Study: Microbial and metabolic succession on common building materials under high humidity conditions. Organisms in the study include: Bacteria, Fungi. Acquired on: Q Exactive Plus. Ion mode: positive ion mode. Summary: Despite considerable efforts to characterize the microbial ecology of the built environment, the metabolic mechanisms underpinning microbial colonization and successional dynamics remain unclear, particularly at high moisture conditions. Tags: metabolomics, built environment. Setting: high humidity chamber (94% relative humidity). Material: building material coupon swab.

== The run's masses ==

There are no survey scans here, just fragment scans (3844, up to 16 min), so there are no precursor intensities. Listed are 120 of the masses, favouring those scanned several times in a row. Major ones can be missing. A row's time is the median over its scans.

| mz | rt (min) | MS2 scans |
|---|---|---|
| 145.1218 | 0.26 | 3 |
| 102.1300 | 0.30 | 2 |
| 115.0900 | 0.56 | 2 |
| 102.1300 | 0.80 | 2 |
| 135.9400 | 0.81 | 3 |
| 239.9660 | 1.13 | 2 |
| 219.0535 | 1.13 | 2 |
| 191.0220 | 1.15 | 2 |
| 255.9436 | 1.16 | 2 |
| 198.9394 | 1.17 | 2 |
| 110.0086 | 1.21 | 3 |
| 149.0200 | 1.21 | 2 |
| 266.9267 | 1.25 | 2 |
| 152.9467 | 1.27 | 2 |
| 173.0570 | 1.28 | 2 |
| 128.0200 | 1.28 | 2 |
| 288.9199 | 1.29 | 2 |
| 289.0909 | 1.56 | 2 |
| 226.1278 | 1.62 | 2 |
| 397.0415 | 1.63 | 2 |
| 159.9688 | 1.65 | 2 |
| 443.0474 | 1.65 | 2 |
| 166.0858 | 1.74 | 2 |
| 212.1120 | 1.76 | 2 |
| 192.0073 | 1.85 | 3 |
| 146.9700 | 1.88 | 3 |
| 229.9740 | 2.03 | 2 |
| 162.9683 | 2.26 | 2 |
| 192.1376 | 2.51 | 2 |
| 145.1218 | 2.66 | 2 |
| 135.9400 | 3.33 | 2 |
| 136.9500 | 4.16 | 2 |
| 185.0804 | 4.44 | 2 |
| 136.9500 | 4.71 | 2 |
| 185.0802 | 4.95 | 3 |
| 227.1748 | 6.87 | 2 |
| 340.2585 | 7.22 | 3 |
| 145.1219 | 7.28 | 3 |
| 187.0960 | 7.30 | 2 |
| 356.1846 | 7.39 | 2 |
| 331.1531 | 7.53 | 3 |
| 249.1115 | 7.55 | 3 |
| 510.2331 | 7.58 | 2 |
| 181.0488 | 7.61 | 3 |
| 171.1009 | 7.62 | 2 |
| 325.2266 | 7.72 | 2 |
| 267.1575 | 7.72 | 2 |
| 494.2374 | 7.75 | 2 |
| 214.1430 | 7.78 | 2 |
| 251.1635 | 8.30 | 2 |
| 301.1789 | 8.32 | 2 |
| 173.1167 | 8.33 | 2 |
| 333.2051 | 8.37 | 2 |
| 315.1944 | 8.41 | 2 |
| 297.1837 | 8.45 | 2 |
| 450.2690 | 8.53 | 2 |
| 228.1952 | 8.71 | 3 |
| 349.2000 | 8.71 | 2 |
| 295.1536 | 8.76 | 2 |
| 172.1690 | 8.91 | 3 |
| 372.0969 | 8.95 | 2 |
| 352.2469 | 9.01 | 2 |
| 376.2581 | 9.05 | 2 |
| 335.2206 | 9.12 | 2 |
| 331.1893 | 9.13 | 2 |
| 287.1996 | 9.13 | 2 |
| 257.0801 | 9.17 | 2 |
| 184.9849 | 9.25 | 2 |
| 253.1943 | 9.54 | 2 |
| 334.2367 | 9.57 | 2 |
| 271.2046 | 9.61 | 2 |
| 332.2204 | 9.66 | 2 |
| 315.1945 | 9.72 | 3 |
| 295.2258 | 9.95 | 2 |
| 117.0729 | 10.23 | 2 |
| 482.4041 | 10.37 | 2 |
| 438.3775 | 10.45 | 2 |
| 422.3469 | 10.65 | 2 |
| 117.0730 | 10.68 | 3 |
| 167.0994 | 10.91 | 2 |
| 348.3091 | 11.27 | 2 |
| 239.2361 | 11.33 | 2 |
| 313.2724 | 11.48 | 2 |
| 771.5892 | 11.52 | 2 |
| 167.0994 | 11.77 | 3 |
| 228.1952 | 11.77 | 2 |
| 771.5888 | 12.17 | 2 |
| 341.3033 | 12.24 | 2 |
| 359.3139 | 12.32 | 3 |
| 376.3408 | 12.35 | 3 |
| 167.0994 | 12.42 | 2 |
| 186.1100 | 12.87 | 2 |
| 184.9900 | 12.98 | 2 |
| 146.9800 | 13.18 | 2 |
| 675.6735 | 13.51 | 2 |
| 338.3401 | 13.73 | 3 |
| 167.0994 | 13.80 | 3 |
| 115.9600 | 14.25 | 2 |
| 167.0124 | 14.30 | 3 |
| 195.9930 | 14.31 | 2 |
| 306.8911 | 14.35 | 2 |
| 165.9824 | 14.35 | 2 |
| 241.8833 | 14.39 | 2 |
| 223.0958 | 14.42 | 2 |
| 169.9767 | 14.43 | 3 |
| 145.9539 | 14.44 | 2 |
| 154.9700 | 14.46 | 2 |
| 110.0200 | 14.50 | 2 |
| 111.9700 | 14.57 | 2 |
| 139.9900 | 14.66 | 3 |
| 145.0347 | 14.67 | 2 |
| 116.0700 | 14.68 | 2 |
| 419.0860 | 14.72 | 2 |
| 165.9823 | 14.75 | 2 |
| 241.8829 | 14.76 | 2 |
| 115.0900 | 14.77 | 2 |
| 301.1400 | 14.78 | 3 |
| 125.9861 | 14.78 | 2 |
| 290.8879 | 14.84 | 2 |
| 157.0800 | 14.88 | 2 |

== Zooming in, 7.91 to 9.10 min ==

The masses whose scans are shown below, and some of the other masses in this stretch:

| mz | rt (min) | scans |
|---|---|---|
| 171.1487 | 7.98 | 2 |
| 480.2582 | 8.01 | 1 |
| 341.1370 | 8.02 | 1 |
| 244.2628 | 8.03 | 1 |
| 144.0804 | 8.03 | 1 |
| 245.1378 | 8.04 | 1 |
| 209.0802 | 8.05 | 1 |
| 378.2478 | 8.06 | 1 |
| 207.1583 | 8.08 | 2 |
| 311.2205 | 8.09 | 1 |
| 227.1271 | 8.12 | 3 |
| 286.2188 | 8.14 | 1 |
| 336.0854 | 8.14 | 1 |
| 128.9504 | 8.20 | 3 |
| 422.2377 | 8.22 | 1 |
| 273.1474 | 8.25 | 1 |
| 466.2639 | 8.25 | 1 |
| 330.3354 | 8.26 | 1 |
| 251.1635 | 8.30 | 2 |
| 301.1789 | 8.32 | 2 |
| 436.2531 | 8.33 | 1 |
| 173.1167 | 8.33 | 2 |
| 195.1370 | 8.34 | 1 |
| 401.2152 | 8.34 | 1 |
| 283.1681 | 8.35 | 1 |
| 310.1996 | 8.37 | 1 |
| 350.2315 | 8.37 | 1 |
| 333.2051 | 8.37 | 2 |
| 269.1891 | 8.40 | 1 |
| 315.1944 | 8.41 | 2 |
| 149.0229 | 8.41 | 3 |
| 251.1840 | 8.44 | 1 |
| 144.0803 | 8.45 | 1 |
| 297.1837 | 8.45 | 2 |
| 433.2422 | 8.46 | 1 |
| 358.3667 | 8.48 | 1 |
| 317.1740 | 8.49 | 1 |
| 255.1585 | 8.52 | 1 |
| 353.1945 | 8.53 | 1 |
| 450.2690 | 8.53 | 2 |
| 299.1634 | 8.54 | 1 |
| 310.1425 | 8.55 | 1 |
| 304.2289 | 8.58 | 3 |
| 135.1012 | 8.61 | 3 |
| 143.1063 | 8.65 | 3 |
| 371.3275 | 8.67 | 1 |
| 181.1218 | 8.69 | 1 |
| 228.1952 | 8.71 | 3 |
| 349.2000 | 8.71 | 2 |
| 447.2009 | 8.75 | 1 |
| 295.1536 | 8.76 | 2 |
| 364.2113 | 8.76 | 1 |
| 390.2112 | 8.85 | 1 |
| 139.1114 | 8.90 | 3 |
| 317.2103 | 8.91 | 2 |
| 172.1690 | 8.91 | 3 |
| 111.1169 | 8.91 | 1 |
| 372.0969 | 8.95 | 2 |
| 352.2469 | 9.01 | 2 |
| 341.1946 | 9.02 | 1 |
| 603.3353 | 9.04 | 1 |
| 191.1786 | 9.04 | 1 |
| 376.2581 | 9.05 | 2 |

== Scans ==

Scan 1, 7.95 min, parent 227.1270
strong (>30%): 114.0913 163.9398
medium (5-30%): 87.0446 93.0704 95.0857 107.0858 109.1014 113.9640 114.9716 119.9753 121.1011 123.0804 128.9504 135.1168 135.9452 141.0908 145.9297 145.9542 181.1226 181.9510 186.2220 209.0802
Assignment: C12H19O4+; most likely C12H18O4 as [M+H]+. No structure assigned. Much of the strong signal is not assigned to this ion.

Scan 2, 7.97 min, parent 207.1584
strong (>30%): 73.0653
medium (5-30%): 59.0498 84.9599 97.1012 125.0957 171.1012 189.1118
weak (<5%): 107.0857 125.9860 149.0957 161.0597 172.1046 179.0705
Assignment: C10H23O4+; most likely C10H22O4 as [M+H]+. No structure assigned. Likely class: Organooxygen compounds. This scan alone may not settle the call.
Peaks: 125.0957 = C8H13O+; 97.1012 = C7H13+; 73.0653 = C4H9O+; 59.0498 = C3H7O+
Structure candidates for C10H22O4 [M+H]+, most likely first: COCC(C)OCC(C)OCC(C)O: 39%; 2-[2-(2-methoxypropoxy)propoxy]propan-1-ol, COC(C)COC(C)COC(C)CO: 4%; something else: 57%

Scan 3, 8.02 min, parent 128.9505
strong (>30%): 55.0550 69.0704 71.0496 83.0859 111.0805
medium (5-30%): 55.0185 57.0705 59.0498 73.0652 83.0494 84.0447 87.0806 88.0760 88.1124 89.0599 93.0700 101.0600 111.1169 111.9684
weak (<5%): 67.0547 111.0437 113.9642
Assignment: Formula: undetermined. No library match.

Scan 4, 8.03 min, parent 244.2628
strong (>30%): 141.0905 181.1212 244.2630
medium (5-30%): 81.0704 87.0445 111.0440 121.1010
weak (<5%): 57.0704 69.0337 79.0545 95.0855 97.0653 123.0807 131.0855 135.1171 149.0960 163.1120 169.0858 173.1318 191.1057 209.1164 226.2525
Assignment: C15H34NO+; most likely C15H33NO as [M+H]+. No structure assigned.

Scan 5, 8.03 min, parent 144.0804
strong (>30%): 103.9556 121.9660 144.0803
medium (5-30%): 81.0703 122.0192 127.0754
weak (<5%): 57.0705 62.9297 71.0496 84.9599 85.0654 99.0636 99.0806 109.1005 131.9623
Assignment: Reads as inorganic or metal-containing ion.

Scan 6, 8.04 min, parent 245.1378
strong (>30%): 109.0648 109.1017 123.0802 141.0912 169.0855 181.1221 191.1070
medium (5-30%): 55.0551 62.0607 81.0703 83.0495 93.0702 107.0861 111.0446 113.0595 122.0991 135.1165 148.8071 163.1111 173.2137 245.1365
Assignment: C12H21O5+; most likely C12H20O5 as [M+H]+. No structure assigned.
Peaks: 245.1365 = C12H21O5+ (precursor); 191.1070 = C12H15O2+ (loss of 3 H2O); 181.1221 = C11H17O2+ (loss of CH2O2 + H2O); 169.0855 = C9H13O3+ (loss of C3H8O2); 163.1111 = C11H15O+; 141.0912 = C8H13O2+; 135.1165 = C10H15+; 123.0802 = C8H11O+; 113.0595 = C6H9O2+; 111.0446 = C6H7O2+; 109.1017 = C8H13+; 109.0648 = C7H9O+; 107.0861 = C8H11+; 93.0702 = C7H9+; 83.0495 = C5H7O+; 81.0703 = C6H9+; 55.0551 = C4H7+

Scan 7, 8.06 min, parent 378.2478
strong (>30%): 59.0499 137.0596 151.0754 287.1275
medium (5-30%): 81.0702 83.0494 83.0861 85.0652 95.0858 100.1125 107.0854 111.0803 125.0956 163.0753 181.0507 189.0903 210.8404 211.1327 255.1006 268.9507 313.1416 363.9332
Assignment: C18H36NO7+; most likely C18H32O7 as [M+NH4]+. No structure assigned. This scan alone may not settle the call.
Peaks: 189.0903 = C12H13O2+; 163.0753 = C10H11O2+; 151.0754 = C9H11O2+; 137.0596 = C8H9O2+; 125.0956 = C8H13O+; 111.0803 = C7H11O+; 107.0854 = C8H11+; 95.0858 = C7H11+; 85.0652 = C5H9O+; 83.0861 = C6H11+; 83.0494 = C5H7O+; 81.0702 = C6H9+; 59.0499 = C3H7O+

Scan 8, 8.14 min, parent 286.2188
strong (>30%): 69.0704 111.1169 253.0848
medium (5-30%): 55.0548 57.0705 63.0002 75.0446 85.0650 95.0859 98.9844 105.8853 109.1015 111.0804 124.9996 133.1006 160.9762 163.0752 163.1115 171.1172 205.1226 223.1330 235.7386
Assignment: By mass alone: 171.1172 C13H15+, 111.1169 C8H15+, 111.0804 C7H11O+, 109.1015 C8H13+, 95.0859 C7H11+, 85.0650 C5H9O+, 75.0446 C3H7O2+, 69.0704 C5H9+, 57.0705 C4H9+, 55.0548 C4H7+. Formula: undetermined. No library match.

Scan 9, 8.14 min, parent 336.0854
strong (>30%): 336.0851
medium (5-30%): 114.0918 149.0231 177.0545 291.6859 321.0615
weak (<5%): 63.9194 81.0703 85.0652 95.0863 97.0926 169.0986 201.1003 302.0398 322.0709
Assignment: Tentative composition C19H14NO5+.
Peaks: 336.0851 = C19H14NO5+ (precursor); 322.0709 = C18H12NO5+ (loss of CH2); 321.0615 = C18H11NO5+•; 177.0545 = C10H9O3+; 149.0231 = C8H5O3+

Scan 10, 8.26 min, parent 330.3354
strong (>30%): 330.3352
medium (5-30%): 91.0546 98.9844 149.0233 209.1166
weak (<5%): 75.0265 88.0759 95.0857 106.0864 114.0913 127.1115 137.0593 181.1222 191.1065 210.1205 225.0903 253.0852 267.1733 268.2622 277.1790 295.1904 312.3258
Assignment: The ion is C20H44NO2+.

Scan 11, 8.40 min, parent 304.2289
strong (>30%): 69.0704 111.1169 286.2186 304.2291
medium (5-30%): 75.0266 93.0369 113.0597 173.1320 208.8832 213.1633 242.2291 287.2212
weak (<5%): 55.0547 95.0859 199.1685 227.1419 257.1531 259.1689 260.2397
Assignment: Precursor loses H2O to 286.2186. By mass alone: 113.0597 C6H9O2+, 111.1169 C8H15+, 69.0704 C5H9+. Candidate ion formulas, none certain: C16H34NO2S+ 0.28. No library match.

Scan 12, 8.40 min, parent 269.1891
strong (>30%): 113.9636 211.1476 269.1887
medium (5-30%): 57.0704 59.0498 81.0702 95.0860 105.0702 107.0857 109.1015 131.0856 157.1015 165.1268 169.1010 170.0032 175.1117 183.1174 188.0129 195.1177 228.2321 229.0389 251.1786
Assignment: Tentative composition C19H25O+.
Peaks: 269.1887 = C19H25O+ (precursor); 251.1786 = C19H23+ (loss of H2O); 211.1476 = C16H19+ (loss of C3H6O); 195.1177 = C15H15+ (loss of C4H10O); 183.1174 = C14H15+ (loss of C5H10O); 175.1117 = C12H15O+ (loss of C7H10); 169.1010 = C13H13+; 165.1268 = C11H17O+; 157.1015 = C12H13+; 131.0856 = C10H11+; 109.1015 = C8H13+; 107.0857 = C8H11+; 105.0702 = C8H9+; 95.0860 = C7H11+; 81.0702 = C6H9+; 59.0498 = C3H7O+; 57.0704 = C4H9+

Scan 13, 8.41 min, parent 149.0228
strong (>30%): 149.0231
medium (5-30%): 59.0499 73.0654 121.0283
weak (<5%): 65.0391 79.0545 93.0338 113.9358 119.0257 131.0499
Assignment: The ion is C8H5O3+. This scan alone may not settle the call.

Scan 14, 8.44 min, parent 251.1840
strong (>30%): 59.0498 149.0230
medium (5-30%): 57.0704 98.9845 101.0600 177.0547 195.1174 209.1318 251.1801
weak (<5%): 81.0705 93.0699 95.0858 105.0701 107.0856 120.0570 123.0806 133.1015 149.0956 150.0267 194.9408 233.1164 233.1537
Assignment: By mass alone: 57.0704 C4H9+. Formula: undetermined. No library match.

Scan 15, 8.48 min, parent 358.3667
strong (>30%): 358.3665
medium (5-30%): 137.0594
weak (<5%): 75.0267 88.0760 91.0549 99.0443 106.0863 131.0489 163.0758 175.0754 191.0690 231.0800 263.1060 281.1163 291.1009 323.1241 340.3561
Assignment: The ion is C22H48NO2+.

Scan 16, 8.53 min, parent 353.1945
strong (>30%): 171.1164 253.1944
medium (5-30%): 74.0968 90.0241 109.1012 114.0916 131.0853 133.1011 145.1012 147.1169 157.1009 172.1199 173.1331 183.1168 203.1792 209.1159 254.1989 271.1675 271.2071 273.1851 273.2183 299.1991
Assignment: Tentative composition C19H29O6+. Another ion of the same compound would help confirm this.
Peaks: 273.1851 = C18H25O2+ (loss of CH4O4); 203.1792 = C15H23+; 183.1168 = C14H15+; 173.1331 = C13H17+; 171.1164 = C13H15+; 157.1009 = C12H13+; 147.1169 = C11H15+; 145.1012 = C11H13+; 133.1011 = C10H13+; 131.0853 = C10H11+; 109.1012 = C8H13+

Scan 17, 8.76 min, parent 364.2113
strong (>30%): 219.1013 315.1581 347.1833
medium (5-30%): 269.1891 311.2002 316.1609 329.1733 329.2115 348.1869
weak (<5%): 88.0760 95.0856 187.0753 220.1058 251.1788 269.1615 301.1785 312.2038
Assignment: C20H30NO5+; most likely C20H26O5 as [M+NH4]+. No structure assigned.

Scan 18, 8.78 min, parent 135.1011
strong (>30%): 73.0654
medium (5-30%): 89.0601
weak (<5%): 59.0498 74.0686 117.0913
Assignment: The ion is C6H15O3+. Likely class: Organooxygen compounds.
Peaks: 89.0601 = C4H9O2+ (loss of C2H6O); 73.0654 = C4H9O+ (loss of C2H6O2)

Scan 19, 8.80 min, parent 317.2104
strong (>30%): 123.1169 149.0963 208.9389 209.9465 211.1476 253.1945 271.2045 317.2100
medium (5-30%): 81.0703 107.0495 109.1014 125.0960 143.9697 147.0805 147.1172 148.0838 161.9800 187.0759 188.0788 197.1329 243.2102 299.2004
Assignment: The ion is C20H29O3+.
Peaks: 317.2100 = C20H29O3+ (precursor); 299.2004 = C20H27O2+ (loss of H2O); 271.2045 = C19H27O+ (loss of CH2O2); 253.1945 = C19H25+ (loss of CH2O2 + H2O); 243.2102 = C18H27+ (loss of C2H2O3); 211.1476 = C16H19+; 197.1329 = C15H17+; 187.0759 = C12H11O2+; 149.0963 = C10H13O+; 147.1172 = C11H15+; 147.0805 = C10H11O+; 125.0960 = C8H13O+; 123.1169 = C9H15+; 109.1014 = C8H13+; 107.0495 = C7H7O+; 81.0703 = C6H9+

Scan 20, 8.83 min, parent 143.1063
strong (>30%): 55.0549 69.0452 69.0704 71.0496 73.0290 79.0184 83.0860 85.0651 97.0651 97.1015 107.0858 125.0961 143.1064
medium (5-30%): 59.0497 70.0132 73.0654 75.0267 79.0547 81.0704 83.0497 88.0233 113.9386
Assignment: The ion is C8H15O2+. Possibly formed in the source.
Peaks: 143.1064 = C8H15O2+ (precursor); 125.0961 = C8H13O+ (loss of H2O); 107.0858 = C8H11+ (loss of 2 H2O); 97.1015 = C7H13+ (loss of CH2O2); 97.0651 = C6H9O+ (loss of C2H6O); 85.0651 = C5H9O+ (loss of C3H6O); 83.0860 = C6H11+ (loss of C2H4O2); 83.0497 = C5H7O+ (loss of C3H8O); 81.0704 = C6H9+ (loss of C2H6O2); 79.0547 = C6H7+; 73.0654 = C4H9O+ (loss of C4H6O); 73.0290 = C3H5O2+ (loss of C5H10); 71.0496 = C4H7O+ (loss of C4H8O); 69.0704 = C5H9+ (loss of C3H6O2); 59.0497 = C3H7O+ (loss of C5H8O); 55.0549 = C4H7+ (loss of C4H8O2)

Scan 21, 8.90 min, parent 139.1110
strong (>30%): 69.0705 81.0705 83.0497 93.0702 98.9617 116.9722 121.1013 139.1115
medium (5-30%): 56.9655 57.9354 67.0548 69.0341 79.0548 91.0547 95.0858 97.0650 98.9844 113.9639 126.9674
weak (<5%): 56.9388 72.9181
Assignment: The ion is C9H15O+. Possibly formed in the source.
Peaks: 139.1115 = C9H15O+ (precursor); 121.1013 = C9H13+ (loss of H2O); 97.0650 = C6H9O+ (loss of C3H6); 95.0858 = C7H11+ (loss of C2H4O); 93.0702 = C7H9+ (loss of C2H6O); 91.0547 = C7H7+; 83.0497 = C5H7O+ (loss of C4H8); 81.0705 = C6H9+ (loss of C3H6O); 79.0548 = C6H7+ (loss of C3H8O); 69.0705 = C5H9+ (loss of C4H6O); 69.0341 = C4H5O+ (loss of C5H10); 67.0548 = C5H7+ (loss of C4H8O)

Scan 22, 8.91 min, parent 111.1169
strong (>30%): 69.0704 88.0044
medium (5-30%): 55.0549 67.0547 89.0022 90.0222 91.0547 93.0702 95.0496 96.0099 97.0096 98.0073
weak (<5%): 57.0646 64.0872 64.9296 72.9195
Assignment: The ion is C8H15+. Possibly formed in the source.
Peaks: 69.0704 = C5H9+ (loss of C3H6); 67.0547 = C5H7+ (loss of C3H8); 55.0549 = C4H7+ (loss of C4H8)

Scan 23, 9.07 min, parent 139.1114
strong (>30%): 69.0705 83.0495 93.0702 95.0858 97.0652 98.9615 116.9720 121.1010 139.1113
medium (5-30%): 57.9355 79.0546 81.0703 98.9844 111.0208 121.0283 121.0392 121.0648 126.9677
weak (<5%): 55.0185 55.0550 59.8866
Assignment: The ion is C9H15O+.
Peaks: 139.1113 = C9H15O+ (precursor); 121.1010 = C9H13+ (loss of H2O); 97.0652 = C6H9O+ (loss of C3H6); 95.0858 = C7H11+ (loss of C2H4O); 93.0702 = C7H9+ (loss of C2H6O); 83.0495 = C5H7O+ (loss of C4H8); 81.0703 = C6H9+ (loss of C3H6O); 79.0546 = C6H7+ (loss of C3H8O); 69.0705 = C5H9+ (loss of C4H6O); 55.0550 = C4H7+ (loss of C5H8O); 55.0185 = C3H3O+ (loss of C6H12)
Structure candidates for C9H14O [M+H]+, most likely first: 2,4-Nonadienal, CCCCC=CC=CC=O: 15%; Isophorone, CC1=CC(=O)CC(C)(C)C1: 10%; CC(C)C1C=CC(=O)CC1: 4%; something else: 71%

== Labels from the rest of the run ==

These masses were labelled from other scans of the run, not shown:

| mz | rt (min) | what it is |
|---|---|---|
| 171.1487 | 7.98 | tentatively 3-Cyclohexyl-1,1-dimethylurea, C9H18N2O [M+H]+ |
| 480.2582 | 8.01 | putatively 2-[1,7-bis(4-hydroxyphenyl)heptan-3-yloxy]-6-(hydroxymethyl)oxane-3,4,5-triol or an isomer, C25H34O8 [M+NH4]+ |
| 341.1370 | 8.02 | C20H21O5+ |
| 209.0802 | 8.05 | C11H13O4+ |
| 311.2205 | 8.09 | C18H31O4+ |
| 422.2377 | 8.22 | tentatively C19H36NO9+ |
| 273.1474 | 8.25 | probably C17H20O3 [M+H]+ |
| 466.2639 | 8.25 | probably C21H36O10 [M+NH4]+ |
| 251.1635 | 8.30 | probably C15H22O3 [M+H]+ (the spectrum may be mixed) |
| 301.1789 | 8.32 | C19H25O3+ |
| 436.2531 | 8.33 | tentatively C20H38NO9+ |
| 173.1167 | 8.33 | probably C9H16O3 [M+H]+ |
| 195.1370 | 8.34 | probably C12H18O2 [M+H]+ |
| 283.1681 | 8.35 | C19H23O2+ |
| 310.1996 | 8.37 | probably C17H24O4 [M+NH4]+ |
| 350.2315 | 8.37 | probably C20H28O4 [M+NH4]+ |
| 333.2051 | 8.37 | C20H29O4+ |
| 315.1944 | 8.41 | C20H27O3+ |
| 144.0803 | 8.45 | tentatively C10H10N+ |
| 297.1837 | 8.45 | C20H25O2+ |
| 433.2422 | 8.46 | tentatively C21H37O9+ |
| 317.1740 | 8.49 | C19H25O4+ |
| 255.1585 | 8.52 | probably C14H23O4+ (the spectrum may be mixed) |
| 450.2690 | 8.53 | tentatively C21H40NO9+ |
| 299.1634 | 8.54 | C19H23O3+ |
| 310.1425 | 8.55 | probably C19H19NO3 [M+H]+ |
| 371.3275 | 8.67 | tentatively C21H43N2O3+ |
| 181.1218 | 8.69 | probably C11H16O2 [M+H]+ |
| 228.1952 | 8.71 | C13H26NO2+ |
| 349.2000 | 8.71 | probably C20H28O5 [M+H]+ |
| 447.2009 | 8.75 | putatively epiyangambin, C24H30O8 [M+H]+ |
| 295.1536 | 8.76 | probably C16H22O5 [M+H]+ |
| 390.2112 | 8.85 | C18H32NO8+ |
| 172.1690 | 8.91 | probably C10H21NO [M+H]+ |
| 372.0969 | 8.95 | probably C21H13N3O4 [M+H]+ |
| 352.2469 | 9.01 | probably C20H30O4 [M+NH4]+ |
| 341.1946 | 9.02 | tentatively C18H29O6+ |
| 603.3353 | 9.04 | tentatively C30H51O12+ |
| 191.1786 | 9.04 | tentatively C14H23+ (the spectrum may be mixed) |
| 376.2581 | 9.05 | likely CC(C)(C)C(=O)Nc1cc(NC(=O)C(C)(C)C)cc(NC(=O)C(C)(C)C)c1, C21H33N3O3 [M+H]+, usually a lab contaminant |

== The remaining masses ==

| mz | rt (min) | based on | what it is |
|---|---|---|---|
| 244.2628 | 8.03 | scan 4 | probably C15H33NO [M+H]+ |
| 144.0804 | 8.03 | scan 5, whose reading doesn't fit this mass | unknown |
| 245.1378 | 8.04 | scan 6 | probably C12H20O5 [M+H]+ |
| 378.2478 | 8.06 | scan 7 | probably C18H32O7 [M+NH4]+ |
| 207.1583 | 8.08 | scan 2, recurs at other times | probably C10H22O4 [M+H]+ (perhaps background, or a peak's tail) |
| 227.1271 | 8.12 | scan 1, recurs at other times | probably C12H18O4 [M+H]+ (the spectrum may be mixed) (perhaps background, or a peak's tail) |
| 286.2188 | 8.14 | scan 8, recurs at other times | unknown (perhaps background, or a peak's tail) |
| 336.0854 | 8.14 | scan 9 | tentatively C19H14NO5+ |
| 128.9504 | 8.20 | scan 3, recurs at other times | unknown (perhaps background, or a peak's tail) |
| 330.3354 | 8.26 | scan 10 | probably C20H44NO2+ |
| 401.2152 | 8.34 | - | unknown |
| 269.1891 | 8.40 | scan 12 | tentatively C19H25O+ |
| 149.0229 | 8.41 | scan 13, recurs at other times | probably C8H5O3+ (perhaps background, or a peak's tail) |
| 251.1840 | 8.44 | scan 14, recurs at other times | unknown (perhaps background, or a peak's tail) |
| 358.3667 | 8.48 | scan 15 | probably C22H48NO2+ |
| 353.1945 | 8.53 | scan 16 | tentatively C19H29O6+ |
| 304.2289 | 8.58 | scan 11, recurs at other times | unknown (perhaps background, or a peak's tail) |
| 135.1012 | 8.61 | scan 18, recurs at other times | C6H15O3+ (perhaps background, or a peak's tail) |
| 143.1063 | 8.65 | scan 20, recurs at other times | C8H15O2+ (perhaps background, or a peak's tail) |
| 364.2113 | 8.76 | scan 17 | probably C20H26O5 [M+NH4]+ |
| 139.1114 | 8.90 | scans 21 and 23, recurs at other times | C9H15O+ (perhaps background, or a peak's tail) |
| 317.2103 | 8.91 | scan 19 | C20H29O3+ |
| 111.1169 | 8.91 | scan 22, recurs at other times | C8H15+ (perhaps background, or a peak's tail) |